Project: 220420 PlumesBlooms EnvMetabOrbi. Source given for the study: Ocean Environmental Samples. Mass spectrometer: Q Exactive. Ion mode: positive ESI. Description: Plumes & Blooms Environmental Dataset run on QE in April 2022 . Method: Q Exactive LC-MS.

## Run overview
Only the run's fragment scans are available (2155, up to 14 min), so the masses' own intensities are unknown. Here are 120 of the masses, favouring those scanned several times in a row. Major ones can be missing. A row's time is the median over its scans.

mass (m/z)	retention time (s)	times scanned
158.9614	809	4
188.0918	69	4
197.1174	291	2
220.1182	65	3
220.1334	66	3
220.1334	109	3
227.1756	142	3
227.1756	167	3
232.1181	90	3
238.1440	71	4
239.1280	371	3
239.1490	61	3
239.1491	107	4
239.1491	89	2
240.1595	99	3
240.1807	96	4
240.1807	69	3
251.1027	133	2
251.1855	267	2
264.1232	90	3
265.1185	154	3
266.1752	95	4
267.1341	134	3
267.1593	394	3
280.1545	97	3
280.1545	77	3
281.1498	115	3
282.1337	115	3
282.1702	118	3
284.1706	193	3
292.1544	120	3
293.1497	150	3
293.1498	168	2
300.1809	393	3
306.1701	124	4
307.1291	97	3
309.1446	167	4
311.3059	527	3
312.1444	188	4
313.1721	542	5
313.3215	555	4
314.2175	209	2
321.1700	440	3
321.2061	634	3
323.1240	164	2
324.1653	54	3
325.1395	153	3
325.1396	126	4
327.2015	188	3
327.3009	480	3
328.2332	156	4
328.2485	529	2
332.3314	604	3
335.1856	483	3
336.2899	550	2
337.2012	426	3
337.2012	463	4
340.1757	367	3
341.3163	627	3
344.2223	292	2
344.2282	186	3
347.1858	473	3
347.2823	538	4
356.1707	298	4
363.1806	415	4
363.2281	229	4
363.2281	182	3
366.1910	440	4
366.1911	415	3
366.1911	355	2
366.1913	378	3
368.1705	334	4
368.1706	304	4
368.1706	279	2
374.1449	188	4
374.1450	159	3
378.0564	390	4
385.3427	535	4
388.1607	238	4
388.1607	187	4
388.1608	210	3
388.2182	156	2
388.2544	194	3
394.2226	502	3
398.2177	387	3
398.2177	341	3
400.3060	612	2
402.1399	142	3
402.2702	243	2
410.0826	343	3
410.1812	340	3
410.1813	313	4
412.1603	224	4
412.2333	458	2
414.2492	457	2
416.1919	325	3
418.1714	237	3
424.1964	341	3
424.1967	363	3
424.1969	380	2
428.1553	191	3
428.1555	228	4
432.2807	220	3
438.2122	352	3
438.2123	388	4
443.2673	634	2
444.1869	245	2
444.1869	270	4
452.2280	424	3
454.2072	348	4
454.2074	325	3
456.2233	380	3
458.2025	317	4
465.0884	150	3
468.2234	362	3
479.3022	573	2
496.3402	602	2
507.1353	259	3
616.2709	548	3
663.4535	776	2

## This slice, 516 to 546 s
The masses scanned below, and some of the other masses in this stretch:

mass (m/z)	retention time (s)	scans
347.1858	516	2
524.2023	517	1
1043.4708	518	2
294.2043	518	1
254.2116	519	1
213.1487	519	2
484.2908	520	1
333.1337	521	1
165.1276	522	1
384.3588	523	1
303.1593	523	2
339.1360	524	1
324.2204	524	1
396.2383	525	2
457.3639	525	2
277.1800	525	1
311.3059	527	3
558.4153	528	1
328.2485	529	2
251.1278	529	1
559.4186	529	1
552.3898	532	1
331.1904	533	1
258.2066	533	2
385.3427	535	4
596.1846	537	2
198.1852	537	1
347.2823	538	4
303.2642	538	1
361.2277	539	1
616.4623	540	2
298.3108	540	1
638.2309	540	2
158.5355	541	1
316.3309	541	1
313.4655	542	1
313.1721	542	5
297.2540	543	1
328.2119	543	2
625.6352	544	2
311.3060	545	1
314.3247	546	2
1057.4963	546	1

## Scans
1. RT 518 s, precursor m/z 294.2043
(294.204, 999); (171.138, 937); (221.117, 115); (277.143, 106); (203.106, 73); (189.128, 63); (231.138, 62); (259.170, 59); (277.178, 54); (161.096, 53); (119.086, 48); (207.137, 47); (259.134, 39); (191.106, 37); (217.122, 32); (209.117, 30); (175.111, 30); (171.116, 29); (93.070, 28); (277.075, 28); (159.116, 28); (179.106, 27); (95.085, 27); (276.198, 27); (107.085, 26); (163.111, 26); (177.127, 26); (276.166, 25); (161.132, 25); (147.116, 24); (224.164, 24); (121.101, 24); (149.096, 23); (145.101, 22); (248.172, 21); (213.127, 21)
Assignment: Ion C15H29NNaO3+, likely [M+Na]+ of C15H29NO3; structure open. This ion alone may not settle the call.
Fragment ions:
- 294.204 precursor
- 277.178 C15H26NaO3+ (loss of NH3)
- 207.137 C13H19O2+
- 189.128 C13H17O+
- 171.138 C10H19O2+
- 161.096 C11H13O+
- 119.086 C9H11+

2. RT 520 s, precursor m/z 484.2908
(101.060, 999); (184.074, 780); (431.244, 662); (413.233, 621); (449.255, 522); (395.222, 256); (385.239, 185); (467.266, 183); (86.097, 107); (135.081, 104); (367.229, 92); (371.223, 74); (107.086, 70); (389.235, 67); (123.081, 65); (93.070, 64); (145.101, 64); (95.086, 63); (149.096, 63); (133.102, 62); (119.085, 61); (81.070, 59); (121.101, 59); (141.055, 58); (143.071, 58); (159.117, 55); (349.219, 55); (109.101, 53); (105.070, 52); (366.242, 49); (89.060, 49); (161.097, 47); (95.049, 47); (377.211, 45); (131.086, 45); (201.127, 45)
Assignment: Formula only (level 4): ion C25H42NO8+; adduct uncertain.
Fragment ions:
- 449.255 C25H37O7+ (loss of H2O + NH3)
- 431.244 C25H35O6+ (loss of 2 H2O + NH3)
- 413.233 C25H33O5+
- 395.222 C25H31O4+
- 385.239 C24H33O4+
- 371.223 C23H31O4+
- 366.242 C24H32NO2+
- 201.127 C14H17O+
- 161.097 C11H13O+
- 159.117 C12H15+
- 149.096 C10H13O+
- 145.101 C11H13+
- 143.071 C7H11O3+
- 141.055 C7H9O3+
- 135.081 C9H11O+
- 133.102 C10H13+
- 131.086 C10H11+
- 123.081 C8H11O+
- 121.101 C9H13+
- 119.085 C9H11+
- 109.101 C8H13+
- 107.086 C8H11+
- 105.070 C8H9+
- 101.060 C5H9O2+
- 95.086 C7H11+
- 95.049 C6H7O+
- 93.070 C7H9+
- 89.060 C4H9O2+
- 81.070 C6H9+

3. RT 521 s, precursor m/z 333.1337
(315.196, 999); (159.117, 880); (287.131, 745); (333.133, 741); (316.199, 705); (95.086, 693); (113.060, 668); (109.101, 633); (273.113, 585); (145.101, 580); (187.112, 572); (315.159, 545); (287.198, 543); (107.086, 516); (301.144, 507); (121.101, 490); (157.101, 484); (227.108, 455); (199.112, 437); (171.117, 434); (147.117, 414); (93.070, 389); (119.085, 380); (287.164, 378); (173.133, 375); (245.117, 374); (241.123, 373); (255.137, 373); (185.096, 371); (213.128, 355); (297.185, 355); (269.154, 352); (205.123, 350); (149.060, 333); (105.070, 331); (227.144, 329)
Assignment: The ion is C18H21O6+.
Fragment ions:
- 333.133 precursor
- 273.113 C16H17O4+ (loss of C2H4O2)
- 245.117 C15H17O3+ (loss of C3H4O3)
- 241.123 C16H17O2+ (loss of C2H4O4)
- 227.144 C16H19O+
- 213.128 C15H17O+
- 205.123 C13H17O2+
- 199.112 C14H15O+
- 187.112 C13H15O+
- 185.096 C13H13O+
- 173.133 C13H17+
- 171.117 C13H15+
- 159.117 C12H15+
- 157.101 C12H13+
- 149.060 C9H9O2+
- 147.117 C11H15+
- 145.101 C11H13+
- 121.101 C9H13+
- 119.085 C9H11+
- 113.060 C6H9O2+
- 109.101 C8H13+
- 107.086 C8H11+
- 105.070 C8H9+
- 95.086 C7H11+
- 93.070 C7H9+

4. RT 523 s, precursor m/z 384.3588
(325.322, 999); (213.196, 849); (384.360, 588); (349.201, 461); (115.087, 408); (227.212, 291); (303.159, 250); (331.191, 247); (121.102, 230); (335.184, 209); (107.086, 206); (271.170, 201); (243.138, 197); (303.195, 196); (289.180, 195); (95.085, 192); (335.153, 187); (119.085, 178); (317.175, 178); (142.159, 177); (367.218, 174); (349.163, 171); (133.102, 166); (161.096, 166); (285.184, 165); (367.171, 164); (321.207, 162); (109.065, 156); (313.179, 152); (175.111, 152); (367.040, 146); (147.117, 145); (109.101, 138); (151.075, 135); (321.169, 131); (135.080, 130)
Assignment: Ion C22H46N3O2+, likely [M+H]+ of C22H45N3O2; structure open.
Fragment ions:
- 384.360 precursor
- 325.322 C20H41N2O+ (loss of C2H5NO)
- 227.212 C13H27N2O+
- 213.196 C12H25N2O+
- 175.111 C12H15O+
- 161.096 C11H13O+
- 151.075 C9H11O2+
- 147.117 C11H15+
- 142.159 C9H20N+
- 135.080 C9H11O+
- 133.102 C10H13+
- 121.102 C9H13+
- 119.085 C9H11+
- 115.087 C5H11N2O+
- 109.101 C8H13+
- 109.065 C7H9O+
- 107.086 C8H11+
- 95.085 C7H11+

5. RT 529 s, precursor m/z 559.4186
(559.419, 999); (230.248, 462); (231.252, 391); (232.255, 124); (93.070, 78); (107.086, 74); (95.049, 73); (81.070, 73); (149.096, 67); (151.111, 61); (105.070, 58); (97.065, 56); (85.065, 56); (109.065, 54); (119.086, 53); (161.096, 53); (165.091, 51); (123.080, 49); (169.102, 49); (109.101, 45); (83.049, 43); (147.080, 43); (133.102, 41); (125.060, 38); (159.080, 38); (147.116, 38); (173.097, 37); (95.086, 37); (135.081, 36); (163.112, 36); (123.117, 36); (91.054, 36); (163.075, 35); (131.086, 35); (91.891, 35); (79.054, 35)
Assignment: Tentative composition C34H56NO5+. What was isolated is the M+1 isotope of that ion.

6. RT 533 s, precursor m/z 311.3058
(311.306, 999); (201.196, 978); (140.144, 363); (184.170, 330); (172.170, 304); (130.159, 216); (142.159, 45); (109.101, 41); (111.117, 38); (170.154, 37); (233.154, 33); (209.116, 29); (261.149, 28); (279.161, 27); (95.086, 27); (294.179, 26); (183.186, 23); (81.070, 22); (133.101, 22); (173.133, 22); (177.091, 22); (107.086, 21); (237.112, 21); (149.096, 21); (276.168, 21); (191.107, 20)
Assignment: Ion C19H39N2O+, likely [M+H]+ of C19H38N2O; structure open.
Fragment ions:
- 311.306 precursor
- 201.196 C11H25N2O+
- 184.170 C11H22NO+
- 172.170 C10H22NO+
- 142.159 C9H20N+
- 140.144 C9H18N+
- 130.159 C8H20N+
- 109.101 C8H13+

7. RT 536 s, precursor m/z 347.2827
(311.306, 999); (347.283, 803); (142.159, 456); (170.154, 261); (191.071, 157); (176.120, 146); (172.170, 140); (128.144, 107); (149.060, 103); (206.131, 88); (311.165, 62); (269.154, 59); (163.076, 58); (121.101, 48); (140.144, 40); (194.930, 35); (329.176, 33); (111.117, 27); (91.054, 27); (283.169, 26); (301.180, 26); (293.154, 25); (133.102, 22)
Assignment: Precursor loses HCl to 311.306. Fragments with one fitting formula: 172.170 C10H22NO+, 170.154 C10H20NO+, 142.159 C9H20N+, 128.144 C8H18N+. No formula scored well. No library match.

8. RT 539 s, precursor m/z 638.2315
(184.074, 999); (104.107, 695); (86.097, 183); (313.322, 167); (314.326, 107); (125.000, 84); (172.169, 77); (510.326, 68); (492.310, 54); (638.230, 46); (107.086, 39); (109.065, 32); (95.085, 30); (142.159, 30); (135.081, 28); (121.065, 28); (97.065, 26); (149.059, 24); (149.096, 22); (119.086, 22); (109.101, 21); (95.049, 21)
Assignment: Fragments with one fitting formula: 172.169 C10H22NO+, 104.107 C5H14NO+, 86.097 C5H12N+. Possible markers: 104.107 (choline). No formula scored well. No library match.

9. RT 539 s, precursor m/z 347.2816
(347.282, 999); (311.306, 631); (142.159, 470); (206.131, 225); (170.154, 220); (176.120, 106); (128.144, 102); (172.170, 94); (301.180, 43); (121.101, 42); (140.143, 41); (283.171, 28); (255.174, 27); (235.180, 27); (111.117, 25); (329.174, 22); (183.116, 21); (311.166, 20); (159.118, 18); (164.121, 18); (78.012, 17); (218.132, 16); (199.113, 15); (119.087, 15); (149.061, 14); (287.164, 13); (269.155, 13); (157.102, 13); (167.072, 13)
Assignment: Precursor loses HCl to 311.306. Fragments with one fitting formula: 172.170 C10H22NO+, 170.154 C10H20NO+, 142.159 C9H20N+, 140.143 C9H18N+, 128.144 C8H18N+, 121.101 C9H13+. No formula scored well. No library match.

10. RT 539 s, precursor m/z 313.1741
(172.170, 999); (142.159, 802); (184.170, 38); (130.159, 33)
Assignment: Fragments with one fitting formula: 172.170 C10H22NO+, 142.159 C9H20N+. No formula scored well. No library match.

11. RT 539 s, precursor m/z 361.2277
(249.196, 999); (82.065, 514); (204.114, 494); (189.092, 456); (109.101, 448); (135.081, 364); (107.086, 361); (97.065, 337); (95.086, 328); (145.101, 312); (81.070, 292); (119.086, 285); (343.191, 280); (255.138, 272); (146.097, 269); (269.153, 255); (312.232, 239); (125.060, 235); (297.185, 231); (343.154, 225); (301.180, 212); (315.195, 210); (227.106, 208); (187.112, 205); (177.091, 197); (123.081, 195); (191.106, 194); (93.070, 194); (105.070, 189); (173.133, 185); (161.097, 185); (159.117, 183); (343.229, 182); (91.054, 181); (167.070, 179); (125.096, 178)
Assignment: Fragments with one fitting formula: 173.133 C13H17+, 159.117 C12H15+, 146.097 C10H12N+, 145.101 C11H13+, 135.081 C9H11O+, 125.096 C8H13O+, 125.060 C7H9O2+, 123.081 C8H11O+, 119.086 C9H11+, 109.101 C8H13+, 107.086 C8H11+, 105.070 C8H9+, 97.065 C6H9O+, 95.086 C7H11+, 93.070 C7H9+, 91.054 C7H7+, 82.065 C5H8N+, 81.070 C6H9+. Possible markers: 91.054 (benzyl or tropylium). No formula scored well. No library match.

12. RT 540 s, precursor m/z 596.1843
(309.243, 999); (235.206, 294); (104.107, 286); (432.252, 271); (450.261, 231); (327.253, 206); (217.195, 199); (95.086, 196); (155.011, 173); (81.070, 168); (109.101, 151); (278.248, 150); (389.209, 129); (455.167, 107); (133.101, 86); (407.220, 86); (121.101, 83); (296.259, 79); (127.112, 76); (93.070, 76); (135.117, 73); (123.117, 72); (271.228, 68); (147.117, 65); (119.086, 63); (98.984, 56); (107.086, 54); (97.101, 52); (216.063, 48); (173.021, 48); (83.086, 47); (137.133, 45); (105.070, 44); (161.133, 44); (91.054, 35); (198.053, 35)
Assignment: Precursor loses C2H8NO4P to 455.167. Fragments with one fitting formula: 147.117 C11H15+, 135.117 C10H15+, 133.101 C10H13+, 127.112 C8H15O+, 123.117 C9H15+, 121.101 C9H13+, 119.086 C9H11+, 109.101 C8H13+, 107.086 C8H11+, 104.107 C5H14NO+, 97.101 C7H13+, 95.086 C7H11+, 93.070 C7H9+, 81.070 C6H9+. Possible markers: 104.107 (choline). No formula scored well. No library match.

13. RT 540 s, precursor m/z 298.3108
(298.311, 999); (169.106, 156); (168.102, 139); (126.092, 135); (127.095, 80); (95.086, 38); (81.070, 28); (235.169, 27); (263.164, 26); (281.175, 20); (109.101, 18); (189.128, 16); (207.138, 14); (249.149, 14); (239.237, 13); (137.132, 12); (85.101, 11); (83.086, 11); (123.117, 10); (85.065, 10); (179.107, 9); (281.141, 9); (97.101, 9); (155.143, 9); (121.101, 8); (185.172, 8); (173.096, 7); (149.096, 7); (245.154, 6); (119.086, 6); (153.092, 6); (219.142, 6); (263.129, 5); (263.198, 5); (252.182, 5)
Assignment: Fragments with one fitting formula: 155.143 C10H19O+, 97.101 C7H13+, 95.086 C7H11+, 85.101 C6H13+, 85.065 C5H9O+, 83.086 C6H11+, 81.070 C6H9+. No formula scored well. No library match.

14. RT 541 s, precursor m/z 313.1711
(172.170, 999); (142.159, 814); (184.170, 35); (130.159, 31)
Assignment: Fragments with one fitting formula: 172.170 C10H22NO+, 142.159 C9H20N+. Candidate ion formulas, none certain: C19H22FN2O+ 0.40. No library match.

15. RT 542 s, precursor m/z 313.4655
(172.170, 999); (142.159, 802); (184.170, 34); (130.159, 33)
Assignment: No formula scored well. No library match.

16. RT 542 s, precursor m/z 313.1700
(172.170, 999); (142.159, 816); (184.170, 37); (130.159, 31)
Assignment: Fragments with one fitting formula: 172.170 C10H22NO+, 142.159 C9H20N+. No formula scored well. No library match.

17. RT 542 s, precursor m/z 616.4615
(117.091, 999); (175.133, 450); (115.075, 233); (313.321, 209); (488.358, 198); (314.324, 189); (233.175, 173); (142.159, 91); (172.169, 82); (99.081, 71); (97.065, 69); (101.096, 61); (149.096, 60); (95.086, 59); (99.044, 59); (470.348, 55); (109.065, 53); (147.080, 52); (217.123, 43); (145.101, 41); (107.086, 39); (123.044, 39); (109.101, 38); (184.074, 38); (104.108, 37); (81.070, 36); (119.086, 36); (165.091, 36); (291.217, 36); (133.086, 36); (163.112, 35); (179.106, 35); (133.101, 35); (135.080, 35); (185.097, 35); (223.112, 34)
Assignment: Likely PPG (10), CC(O)COC(C)COC(C)COC(C)COC(C)COC(C)COC(C)COC(C)COC(C)COC(C)CO or a close isomer (C30H62O11, [M+NH4]+). Likely class: Organooxygen compounds.
Candidates for C30H62O11 [M+NH4]+, with the chance of each:
- PPG (10), CC(O)COC(C)COC(C)COC(C)COC(C)COC(C)COC(C)COC(C)COC(C)COC(C)CO (21%)
- none of these (79%)
Fragment ions:
- 233.175 C12H25O4+
- 217.123 C14H17O2+
- 175.133 C9H19O3+
- 172.169 C10H22NO+
- 149.096 C10H13O+
- 147.080 C10H11O+
- 145.101 C11H13+
- 117.091 C6H13O2+
- 115.075 C6H11O2+
- 109.065 C7H9O+
- 101.096 C6H13O+
- 99.081 C6H11O+
- 99.044 C5H7O2+
- 97.065 C6H9O+
- 95.086 C7H11+

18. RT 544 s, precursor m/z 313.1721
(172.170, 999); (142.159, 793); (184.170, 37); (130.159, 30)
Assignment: Fragments with one fitting formula: 172.170 C10H22NO+, 142.159 C9H20N+. No formula scored well. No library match.

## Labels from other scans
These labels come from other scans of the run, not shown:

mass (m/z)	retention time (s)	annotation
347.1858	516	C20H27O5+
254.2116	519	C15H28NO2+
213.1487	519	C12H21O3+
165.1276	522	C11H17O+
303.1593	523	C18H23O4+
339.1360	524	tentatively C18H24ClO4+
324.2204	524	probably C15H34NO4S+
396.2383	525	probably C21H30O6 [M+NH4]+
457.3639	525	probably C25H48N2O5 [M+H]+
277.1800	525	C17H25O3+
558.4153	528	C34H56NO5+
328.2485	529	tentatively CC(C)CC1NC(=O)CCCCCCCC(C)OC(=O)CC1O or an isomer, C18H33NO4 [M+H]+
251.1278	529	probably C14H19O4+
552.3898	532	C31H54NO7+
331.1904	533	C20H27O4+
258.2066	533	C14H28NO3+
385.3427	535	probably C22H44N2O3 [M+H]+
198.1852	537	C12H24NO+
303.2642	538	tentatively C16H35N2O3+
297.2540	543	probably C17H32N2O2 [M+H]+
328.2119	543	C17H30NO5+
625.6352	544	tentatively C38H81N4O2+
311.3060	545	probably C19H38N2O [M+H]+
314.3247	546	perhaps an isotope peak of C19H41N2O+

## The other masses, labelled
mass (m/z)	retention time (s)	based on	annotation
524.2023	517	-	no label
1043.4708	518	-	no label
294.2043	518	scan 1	probably C15H29NO3 [M+Na]+
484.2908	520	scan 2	C25H42NO8+
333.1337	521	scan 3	C18H21O6+
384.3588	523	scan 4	probably C22H45N3O2 [M+H]+
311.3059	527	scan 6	probably C19H38N2O [M+H]+
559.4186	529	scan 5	perhaps an isotope peak of C34H56NO5+
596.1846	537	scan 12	no label
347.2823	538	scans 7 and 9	no label
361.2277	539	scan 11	no label
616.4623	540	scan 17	likely PPG (10) or an isomer, C30H62O11 [M+NH4]+, usually a lab contaminant
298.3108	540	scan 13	no label
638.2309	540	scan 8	no label
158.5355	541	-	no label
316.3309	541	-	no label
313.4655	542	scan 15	no label
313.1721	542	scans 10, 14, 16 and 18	no label
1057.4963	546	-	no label